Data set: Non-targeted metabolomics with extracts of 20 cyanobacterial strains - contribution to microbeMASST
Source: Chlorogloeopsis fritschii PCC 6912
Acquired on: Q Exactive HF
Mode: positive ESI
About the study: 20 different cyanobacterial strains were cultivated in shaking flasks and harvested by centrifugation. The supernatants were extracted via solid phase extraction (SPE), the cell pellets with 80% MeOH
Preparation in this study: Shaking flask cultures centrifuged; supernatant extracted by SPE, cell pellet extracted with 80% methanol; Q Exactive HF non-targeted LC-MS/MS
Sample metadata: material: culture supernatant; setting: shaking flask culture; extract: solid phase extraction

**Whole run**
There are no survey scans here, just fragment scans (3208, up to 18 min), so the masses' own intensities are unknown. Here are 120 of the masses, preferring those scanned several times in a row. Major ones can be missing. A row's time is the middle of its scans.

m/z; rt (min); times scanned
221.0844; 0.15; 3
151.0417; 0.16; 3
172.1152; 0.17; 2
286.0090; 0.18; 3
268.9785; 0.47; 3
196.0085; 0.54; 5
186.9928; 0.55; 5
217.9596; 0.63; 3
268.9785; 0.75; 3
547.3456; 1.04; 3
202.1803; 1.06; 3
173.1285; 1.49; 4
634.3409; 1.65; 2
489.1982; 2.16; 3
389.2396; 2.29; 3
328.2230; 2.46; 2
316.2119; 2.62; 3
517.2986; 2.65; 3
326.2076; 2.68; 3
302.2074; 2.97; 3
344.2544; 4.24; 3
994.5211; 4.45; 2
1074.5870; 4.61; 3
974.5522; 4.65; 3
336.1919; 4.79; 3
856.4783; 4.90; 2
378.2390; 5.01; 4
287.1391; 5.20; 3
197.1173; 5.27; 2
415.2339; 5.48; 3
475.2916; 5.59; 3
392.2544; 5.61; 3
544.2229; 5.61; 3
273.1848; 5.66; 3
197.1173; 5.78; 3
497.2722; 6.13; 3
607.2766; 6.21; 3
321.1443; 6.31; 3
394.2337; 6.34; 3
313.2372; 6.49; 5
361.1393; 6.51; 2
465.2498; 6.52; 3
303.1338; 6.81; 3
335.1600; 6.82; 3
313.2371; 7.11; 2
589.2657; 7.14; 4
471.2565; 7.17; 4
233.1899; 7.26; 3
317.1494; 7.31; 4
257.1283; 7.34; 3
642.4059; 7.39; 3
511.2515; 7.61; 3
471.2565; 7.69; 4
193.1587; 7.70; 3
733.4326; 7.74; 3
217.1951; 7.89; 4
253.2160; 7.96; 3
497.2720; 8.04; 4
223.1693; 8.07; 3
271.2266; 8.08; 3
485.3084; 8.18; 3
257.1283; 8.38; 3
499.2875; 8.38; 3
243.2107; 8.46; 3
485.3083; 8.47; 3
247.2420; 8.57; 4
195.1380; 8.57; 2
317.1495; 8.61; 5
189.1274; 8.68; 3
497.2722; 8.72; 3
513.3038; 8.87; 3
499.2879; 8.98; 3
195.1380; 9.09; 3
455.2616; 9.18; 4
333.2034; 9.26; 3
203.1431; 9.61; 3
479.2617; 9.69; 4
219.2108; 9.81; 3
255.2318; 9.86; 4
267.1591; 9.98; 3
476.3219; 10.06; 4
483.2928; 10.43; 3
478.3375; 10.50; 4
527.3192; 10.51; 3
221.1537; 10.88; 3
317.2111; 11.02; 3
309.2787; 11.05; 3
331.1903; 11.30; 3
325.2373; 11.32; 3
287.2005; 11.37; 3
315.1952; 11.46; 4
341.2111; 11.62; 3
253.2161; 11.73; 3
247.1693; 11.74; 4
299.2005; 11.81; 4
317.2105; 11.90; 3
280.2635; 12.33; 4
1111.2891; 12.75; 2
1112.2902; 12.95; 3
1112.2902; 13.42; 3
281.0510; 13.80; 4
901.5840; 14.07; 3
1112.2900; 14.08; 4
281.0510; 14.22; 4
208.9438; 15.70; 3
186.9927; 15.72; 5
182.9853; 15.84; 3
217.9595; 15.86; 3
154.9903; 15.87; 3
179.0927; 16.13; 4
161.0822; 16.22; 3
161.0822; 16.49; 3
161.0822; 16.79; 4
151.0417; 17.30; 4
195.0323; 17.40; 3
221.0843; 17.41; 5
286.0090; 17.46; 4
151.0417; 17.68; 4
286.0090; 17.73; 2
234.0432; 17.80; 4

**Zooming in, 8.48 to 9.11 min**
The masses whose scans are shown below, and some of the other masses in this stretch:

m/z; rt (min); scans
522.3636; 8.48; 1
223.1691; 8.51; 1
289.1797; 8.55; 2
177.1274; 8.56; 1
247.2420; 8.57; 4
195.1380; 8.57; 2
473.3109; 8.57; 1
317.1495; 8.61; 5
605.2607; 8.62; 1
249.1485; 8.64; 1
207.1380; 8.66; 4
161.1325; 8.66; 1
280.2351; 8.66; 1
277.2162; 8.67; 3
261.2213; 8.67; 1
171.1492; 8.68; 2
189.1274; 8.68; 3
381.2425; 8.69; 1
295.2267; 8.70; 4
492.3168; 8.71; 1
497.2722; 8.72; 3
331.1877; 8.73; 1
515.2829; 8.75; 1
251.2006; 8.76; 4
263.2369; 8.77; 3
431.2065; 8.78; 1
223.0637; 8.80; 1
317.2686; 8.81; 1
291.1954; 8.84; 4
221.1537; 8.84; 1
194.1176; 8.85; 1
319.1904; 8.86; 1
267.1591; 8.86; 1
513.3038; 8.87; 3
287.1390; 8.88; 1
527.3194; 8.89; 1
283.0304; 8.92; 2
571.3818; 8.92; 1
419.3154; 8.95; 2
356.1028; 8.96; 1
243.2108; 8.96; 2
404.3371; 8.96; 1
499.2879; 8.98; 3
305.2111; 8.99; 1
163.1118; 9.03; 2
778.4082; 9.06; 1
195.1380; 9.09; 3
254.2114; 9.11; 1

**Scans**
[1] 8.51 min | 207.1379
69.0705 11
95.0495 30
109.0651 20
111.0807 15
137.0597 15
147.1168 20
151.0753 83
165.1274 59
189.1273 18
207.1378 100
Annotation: Ion formula C13H19O2+; adduct and structure open.
Fragment ions: 69.0705: C5H9+; 95.0495: C6H7O+; 109.0651: C7H9O+; 111.0807: C7H11O+; 137.0597: C8H9O2+; 147.1168: C11H15+; 151.0753: C9H11O2+; 165.1274: C11H17O+; 189.1273: C13H17O+; 207.1378: C13H19O2+ precursor

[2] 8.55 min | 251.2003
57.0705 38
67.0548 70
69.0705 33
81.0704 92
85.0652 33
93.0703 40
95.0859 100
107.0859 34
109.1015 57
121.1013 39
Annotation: Ion formula C16H27O2+; adduct and structure open. Likely class: Fatty Acyls.
Fragment ions: 57.0705: C4H9+; 67.0548: C5H7+; 69.0705: C5H9+; 81.0704: C6H9+; 85.0652: C5H9O+; 93.0703: C7H9+; 95.0859: C7H11+; 107.0859: C8H11+; 109.1015: C8H13+; 121.1013: C9H13+

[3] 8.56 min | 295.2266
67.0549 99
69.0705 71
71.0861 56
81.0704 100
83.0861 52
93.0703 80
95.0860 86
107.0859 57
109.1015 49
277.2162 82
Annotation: Ion formula C18H31O3+; adduct and structure open.
Fragment ions: 67.0549: C5H7+; 69.0705: C5H9+; 71.0861: C5H11+; 81.0704: C6H9+; 83.0861: C6H11+; 93.0703: C7H9+; 95.0860: C7H11+; 107.0859: C8H11+; 109.1015: C8H13+; 277.2162: C18H29O2+

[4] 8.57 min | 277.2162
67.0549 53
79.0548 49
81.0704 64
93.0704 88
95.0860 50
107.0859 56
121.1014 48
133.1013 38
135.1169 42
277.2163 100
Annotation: Ion formula C18H29O2+; adduct and structure open.
Fragment ions: 67.0549: C5H7+; 79.0548: C6H7+; 81.0704: C6H9+; 93.0704: C7H9+; 95.0860: C7H11+; 107.0859: C8H11+; 121.1014: C9H13+; 133.1013: C10H13+; 135.1169: C10H15+; 277.2163: C18H29O2+ precursor

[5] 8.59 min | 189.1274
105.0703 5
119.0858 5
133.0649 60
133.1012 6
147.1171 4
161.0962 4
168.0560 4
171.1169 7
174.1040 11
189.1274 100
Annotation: Ion formula C13H17O+; adduct and structure open.
Fragment ions: 105.0703: C8H9+; 119.0858: C9H11+; 133.0649: C9H9O+; 133.1012: C10H13+; 147.1171: C11H15+; 161.0962: C11H13O+; 171.1169: C13H15+; 174.1040: C12H14O+•; 189.1274: C13H17O+ precursor

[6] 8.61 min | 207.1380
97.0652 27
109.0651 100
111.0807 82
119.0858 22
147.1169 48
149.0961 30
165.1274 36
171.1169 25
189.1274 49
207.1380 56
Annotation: Ion formula C13H19O2+; adduct and structure open.
Fragment ions: 97.0652: C6H9O+; 109.0651: C7H9O+; 111.0807: C7H11O+; 119.0858: C9H11+; 147.1169: C11H15+; 149.0961: C10H13O+; 165.1274: C11H17O+; 171.1169: C13H15+; 189.1274: C13H17O+; 207.1380: C13H19O2+ precursor

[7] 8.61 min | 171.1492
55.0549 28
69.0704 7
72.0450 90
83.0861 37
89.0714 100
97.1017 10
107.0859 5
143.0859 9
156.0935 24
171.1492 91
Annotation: Likely formula C9H18N2O ([M+H]+, ion C9H19N2O+).
Structure candidates for C9H18N2O [M+H]+, most likely first: 3-Cyclohexyl-1,1-dimethylurea, CN(C)C(=O)NC1CCCCC1 (48%); other (52%)
Fragment ions: 55.0549: C4H7+; 69.0704: C5H9+; 72.0450: C3H6NO+; 83.0861: C6H11+; 89.0714: C3H9N2O+; 97.1017: C7H13+; 107.0859: C8H11+; 171.1492: C9H19N2O+ precursor

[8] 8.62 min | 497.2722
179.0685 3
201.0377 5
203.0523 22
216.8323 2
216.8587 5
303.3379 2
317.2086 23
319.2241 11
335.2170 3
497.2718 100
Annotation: Likely formula C24H42O9 ([M+Na]+, ion C24H42NaO9+).

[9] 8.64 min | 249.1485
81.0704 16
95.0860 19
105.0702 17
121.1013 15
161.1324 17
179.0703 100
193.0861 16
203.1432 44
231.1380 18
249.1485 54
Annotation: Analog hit: Alloalantolactone | C=C1C(=O)OC2CC3(C)CCCC(C)=C3CC12 | [M+H]+ | delta +15.9949 | +O. Formula C15H20O3, [M+H]+. The scaffold is a hypothesis.
Fragment ions: 81.0704: C6H9+; 95.0860: C7H11+; 105.0702: C8H9+; 121.1013: C9H13+; 161.1324: C12H17+; 179.0703: C10H11O3+; 193.0861: C11H13O3+; 203.1432: C14H19O+; 231.1380: C15H19O2+; 249.1485: C15H21O3+ precursor

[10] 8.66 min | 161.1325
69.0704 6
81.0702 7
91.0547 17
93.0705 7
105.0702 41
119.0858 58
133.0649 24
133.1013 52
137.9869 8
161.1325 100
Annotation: Ion formula C12H17+; adduct and structure open.
Structure candidates for C12H18O [M+H-H2O]+, most likely first: 1-ethenyl-2-methyl-5-prop-1-en-2-ylcyclohex-2-en-1-ol, C=CC1(O)CC(C(=C)C)CC=C1C (8%); CC1(C)C2CC=C(C3(O)CC3)C1C2 (7%); 3-(6,6-dimethyl-2-bicyclo[3.1.1]hept-2-enyl)prop-2-en-1-ol, CC1(C)C2CC=C(C=CCO)C1C2 (4%); 4,7-dimethyl-2,3,4,4a,5,6-hexahydronaphthalen-2-ol, CC1=CC2=CC(O)CC(C)C2CC1 (3%); other (78%)
Fragment ions: 69.0704: C5H9+; 81.0702: C6H9+; 91.0547: C7H7+; 93.0705: C7H9+; 105.0702: C8H9+; 119.0858: C9H11+; 133.1013: C10H13+; 161.1325: C12H17+ precursor

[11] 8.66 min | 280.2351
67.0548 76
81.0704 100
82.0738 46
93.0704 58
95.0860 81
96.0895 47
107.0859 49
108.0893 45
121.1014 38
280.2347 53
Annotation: Ion formula C18H31O2+; adduct and structure open. What was isolated is the M+1 isotope of that ion.

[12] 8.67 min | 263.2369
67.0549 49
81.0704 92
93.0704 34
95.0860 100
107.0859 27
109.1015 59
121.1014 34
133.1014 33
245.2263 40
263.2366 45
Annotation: Ion formula C18H31O+; adduct and structure open.
Fragment ions: 67.0549: C5H7+; 81.0704: C6H9+; 93.0704: C7H9+; 95.0860: C7H11+; 107.0859: C8H11+; 109.1015: C8H13+; 121.1014: C9H13+; 133.1014: C10H13+; 245.2263: C18H29+; 263.2366: C18H31O+ precursor

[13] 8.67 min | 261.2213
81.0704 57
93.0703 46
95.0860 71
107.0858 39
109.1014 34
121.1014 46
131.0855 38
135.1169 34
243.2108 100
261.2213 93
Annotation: Tentatively the lipid FA 18:3 (C18H30O2, [M+H-H2O]+).
Fragment ions: 81.0704: C6H9+; 93.0703: C7H9+; 95.0860: C7H11+; 107.0858: C8H11+; 109.1014: C8H13+; 121.1014: C9H13+; 131.0855: C10H11+; 135.1169: C10H15+; 243.2108: C18H27+; 261.2213: C18H29O+ precursor

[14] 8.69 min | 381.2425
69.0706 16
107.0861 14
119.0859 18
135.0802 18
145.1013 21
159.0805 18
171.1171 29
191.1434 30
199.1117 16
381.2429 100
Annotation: Best ion formula, uncertain: C25H33O3+.
Fragment ions: 69.0706: C5H9+; 107.0861: C8H11+; 119.0859: C9H11+; 135.0802: C9H11O+; 145.1013: C11H13+; 159.0805: C11H11O+; 171.1171: C13H15+; 191.1434: C13H19O+; 199.1117: C14H15O+; 381.2429: C25H33O3+ precursor

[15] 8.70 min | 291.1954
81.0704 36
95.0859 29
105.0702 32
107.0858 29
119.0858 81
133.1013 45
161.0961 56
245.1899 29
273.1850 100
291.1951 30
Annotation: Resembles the [M+H-H2O]+ spectrum of FA 18:4;O (m/z 275.2006); the precursor differs by +O. That gives C18H27O3+. Probably an extra oxygen (hydroxylated or oxidized form); the site is not known. The link is tentative.
Fragment ions: 81.0704: C6H9+; 95.0859: C7H11+; 105.0702: C8H9+; 107.0858: C8H11+; 119.0858: C9H11+; 133.1013: C10H13+; 161.0961: C11H13O+; 245.1899: C17H25O+; 273.1850: C18H25O2+; 291.1951: C18H27O3+ precursor

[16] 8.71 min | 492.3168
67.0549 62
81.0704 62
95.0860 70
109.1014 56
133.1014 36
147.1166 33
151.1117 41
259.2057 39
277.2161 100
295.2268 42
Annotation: Appears at about the same time as scan 8, and the two masses fit one molecule, C24H42O9, as [M+Na]+ there and [M+NH4]+ here. That would make the ion C24H46NO9+.
Fragment ions: 67.0549: C5H7+; 81.0704: C6H9+; 95.0860: C7H11+; 109.1014: C8H13+; 133.1014: C10H13+; 147.1166: C11H15+; 151.1117: C10H15O+; 259.2057: C18H27O+; 295.2268: C18H31O3+

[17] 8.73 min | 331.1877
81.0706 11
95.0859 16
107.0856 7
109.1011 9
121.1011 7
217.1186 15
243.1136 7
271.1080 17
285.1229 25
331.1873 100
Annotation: Ion formula C18H28NaO4+; adduct and structure open. Another ion of the same compound would help confirm this.
Fragment ions: 81.0706: C6H9+; 95.0859: C7H11+; 107.0856: C8H11+; 109.1011: C8H13+; 121.1011: C9H13+; 331.1873: C18H28NaO4+ precursor

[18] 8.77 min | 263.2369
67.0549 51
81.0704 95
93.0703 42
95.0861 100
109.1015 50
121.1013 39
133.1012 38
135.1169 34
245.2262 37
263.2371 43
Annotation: Ion formula C18H31O+; adduct and structure open.
Fragment ions: 67.0549: C5H7+; 81.0704: C6H9+; 93.0703: C7H9+; 95.0861: C7H11+; 109.1015: C8H13+; 121.1013: C9H13+; 133.1012: C10H13+; 135.1169: C10H15+; 245.2262: C18H29+; 263.2371: C18H31O+ precursor

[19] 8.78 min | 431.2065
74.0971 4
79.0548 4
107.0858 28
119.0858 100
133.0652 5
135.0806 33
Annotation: Ion formula C24H31O7+; adduct and structure open.
Fragment ions: 79.0548: C6H7+; 107.0858: C8H11+; 119.0858: C9H11+; 133.0652: C9H9O+; 135.0806: C9H11O+

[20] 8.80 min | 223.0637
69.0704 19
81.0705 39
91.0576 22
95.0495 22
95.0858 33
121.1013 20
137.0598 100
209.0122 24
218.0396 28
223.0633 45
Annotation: Small ions: 95.0858 C7H11+, 95.0495 C6H7O+, 81.0705 C6H9+, 69.0704 C5H9+. No confident formula. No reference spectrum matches.

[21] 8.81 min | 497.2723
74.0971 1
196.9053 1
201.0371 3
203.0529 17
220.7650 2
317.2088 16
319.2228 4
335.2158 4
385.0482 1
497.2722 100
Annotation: Neutral losses: C6H12O6 to 317.2088. Small ions: 74.0971 C4H12N+. No confident formula. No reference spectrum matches.

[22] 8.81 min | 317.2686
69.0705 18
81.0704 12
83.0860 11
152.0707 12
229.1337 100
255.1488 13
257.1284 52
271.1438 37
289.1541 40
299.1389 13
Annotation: Best ion formula, uncertain: C18H37O4+. Much of the strong signal is not assigned to this ion.

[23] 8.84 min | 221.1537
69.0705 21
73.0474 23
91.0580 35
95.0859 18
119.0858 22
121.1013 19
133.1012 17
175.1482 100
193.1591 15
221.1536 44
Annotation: Ion formula C14H21O2+; adduct and structure open.
Fragment ions: 69.0705: C5H9+; 95.0859: C7H11+; 119.0858: C9H11+; 121.1013: C9H13+; 133.1012: C10H13+; 175.1482: C13H19+; 193.1591: C13H21O+; 221.1536: C14H21O2+ precursor

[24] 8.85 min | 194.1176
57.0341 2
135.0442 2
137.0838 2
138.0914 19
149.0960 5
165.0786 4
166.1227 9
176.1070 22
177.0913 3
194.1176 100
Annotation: Likely formula C11H15NO2 ([M+H]+, ion C11H16NO2+).
Fragment ions: 57.0341: C3H5O+; 135.0442: C8H7O2+; 138.0914: C8H12NO+; 149.0960: C10H13O+; 165.0786: C9H11NO2+•; 166.1227: C10H16NO+; 176.1070: C11H14NO+; 177.0913: C11H13O2+; 194.1176: C11H16NO2+ precursor

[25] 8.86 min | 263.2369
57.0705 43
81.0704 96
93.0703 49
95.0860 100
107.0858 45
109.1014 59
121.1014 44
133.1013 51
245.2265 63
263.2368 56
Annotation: Ion formula C18H31O+; adduct and structure open. Likely class: Fatty Acyls.
Fragment ions: 57.0705: C4H9+; 81.0704: C6H9+; 93.0703: C7H9+; 95.0860: C7H11+; 107.0858: C8H11+; 109.1014: C8H13+; 121.1014: C9H13+; 133.1013: C10H13+; 245.2265: C18H29+; 263.2368: C18H31O+ precursor

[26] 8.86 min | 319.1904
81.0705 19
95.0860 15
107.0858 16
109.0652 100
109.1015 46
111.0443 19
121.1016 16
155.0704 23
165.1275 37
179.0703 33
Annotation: Ion formula C19H27O4+; adduct and structure open.
Fragment ions: 81.0705: C6H9+; 95.0860: C7H11+; 107.0858: C8H11+; 109.0652: C7H9O+; 109.1015: C8H13+; 111.0443: C6H7O2+; 121.1016: C9H13+; 155.0704: C8H11O3+; 165.1275: C11H17O+; 179.0703: C10H11O3+

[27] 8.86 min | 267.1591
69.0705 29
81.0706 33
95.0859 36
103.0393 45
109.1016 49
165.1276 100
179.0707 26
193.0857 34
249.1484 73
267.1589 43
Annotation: Ion formula C15H23O4+; adduct and structure open.
Fragment ions: 69.0705: C5H9+; 81.0706: C6H9+; 95.0859: C7H11+; 103.0393: C4H7O3+; 109.1016: C8H13+; 165.1276: C11H17O+; 179.0707: C10H11O3+; 193.0857: C11H13O3+; 249.1484: C15H21O3+; 267.1589: C15H23O4+ precursor

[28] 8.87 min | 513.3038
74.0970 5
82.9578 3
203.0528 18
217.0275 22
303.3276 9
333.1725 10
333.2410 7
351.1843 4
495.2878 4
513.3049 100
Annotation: Neutral losses: C6H12O6 to 333.2410. Small ions: 74.0970 C4H12N+. No confident formula. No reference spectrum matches.

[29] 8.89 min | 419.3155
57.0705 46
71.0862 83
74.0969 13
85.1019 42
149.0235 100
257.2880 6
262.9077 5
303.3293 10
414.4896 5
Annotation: Small ions: 85.1019 C6H13+, 74.0969 C4H12N+, 71.0862 C5H11+. No confident formula. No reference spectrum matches.

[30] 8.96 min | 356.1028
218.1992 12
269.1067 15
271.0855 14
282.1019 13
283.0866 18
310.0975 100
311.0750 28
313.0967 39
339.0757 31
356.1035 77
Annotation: Best ion formula, uncertain: C21H14N3O3+.

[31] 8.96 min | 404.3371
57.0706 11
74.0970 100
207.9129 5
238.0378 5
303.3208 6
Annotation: Best ion formula, uncertain: C22H46NO5+. This scan alone may not settle the call.
Fragment ions: 57.0706: C4H9+; 74.0970: C4H12N+

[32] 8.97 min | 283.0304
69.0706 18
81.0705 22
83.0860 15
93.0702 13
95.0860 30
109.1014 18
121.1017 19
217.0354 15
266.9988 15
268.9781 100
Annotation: Small ions: 81.0705 C6H9+. No confident formula. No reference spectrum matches.

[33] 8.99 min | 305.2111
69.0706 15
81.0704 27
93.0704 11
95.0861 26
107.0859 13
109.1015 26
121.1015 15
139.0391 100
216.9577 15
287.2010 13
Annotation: Ion formula C19H29O3+; adduct and structure open.
Fragment ions: 69.0706: C5H9+; 81.0704: C6H9+; 93.0704: C7H9+; 95.0861: C7H11+; 107.0859: C8H11+; 109.1015: C8H13+; 121.1015: C9H13+; 139.0391: C7H7O3+; 287.2010: C19H27O2+

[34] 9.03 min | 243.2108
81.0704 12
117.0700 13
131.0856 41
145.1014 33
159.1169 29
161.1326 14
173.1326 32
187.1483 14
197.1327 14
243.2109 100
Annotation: Ion formula C18H27+; adduct and structure open.
Fragment ions: 81.0704: C6H9+; 117.0700: C9H9+; 131.0856: C10H11+; 145.1014: C11H13+; 159.1169: C12H15+; 161.1326: C12H17+; 173.1326: C13H17+; 187.1483: C14H19+; 243.2109: C18H27+ precursor

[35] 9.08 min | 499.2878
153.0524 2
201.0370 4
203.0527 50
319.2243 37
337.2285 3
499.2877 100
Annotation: Likely formula C24H44O9 ([M+Na]+, ion C24H44NaO9+). Likely class: Fatty Acyls.
Fragment ions: 153.0524: C6H10NaO3+; 201.0370: C6H10NaO6+; 203.0527: C6H12NaO6+; 319.2243: C18H32NaO3+; 499.2877: C24H44NaO9+ precursor

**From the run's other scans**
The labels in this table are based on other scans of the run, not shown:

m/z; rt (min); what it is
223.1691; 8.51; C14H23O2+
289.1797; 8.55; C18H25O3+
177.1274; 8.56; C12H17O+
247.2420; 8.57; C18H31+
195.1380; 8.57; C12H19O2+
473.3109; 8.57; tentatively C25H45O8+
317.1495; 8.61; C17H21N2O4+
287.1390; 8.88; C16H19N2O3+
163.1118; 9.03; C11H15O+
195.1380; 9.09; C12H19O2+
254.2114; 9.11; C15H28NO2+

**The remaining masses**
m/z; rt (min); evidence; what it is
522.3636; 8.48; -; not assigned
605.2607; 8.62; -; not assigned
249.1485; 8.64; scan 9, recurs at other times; probably C15H20O3 [M+H]+ (perhaps background, or a peak's tail)
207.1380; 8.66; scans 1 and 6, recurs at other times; C13H19O2+ (perhaps background, or a peak's tail)
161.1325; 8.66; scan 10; C12H17+
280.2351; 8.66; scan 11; perhaps an isotope peak of C18H31O2+
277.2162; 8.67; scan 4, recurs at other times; C18H29O2+ (perhaps background, or a peak's tail)
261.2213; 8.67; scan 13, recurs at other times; tentatively FA 18:3, C18H30O2 [M+H-H2O]+ (perhaps background, or a peak's tail)
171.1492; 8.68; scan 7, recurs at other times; probably C9H18N2O [M+H]+ (perhaps background, or a peak's tail)
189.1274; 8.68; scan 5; C13H17O+
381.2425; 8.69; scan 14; tentatively C25H33O3+
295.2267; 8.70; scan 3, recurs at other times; C18H31O3+ (perhaps background, or a peak's tail)
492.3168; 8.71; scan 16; probably C24H46NO9+
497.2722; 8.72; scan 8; probably C24H42O9 [M+Na]+
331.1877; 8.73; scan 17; probably C18H28NaO4+
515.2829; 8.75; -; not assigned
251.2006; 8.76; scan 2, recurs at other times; C16H27O2+ (perhaps background, or a peak's tail)
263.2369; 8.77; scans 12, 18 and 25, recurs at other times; C18H31O+ (perhaps background, or a peak's tail)
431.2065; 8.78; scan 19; C24H31O7+
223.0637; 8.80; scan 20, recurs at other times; not assigned (perhaps background, or a peak's tail)
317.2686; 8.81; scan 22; tentatively C18H37O4+ (the spectrum may be mixed)
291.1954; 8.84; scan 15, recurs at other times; C18H27O3+ (perhaps background, or a peak's tail)
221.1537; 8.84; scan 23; C14H21O2+
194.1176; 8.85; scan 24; probably C11H15NO2 [M+H]+
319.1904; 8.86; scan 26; C19H27O4+
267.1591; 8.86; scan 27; C15H23O4+
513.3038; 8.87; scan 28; not assigned
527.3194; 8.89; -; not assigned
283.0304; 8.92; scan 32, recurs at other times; not assigned (perhaps background, or a peak's tail)
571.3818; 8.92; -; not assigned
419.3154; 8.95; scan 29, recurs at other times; not assigned (perhaps background, or a peak's tail)
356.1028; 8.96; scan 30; tentatively C21H14N3O3+
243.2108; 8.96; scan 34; C18H27+
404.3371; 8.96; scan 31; tentatively C22H46NO5+
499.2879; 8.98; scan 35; probably C24H44O9 [M+Na]+
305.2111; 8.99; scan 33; C19H29O3+
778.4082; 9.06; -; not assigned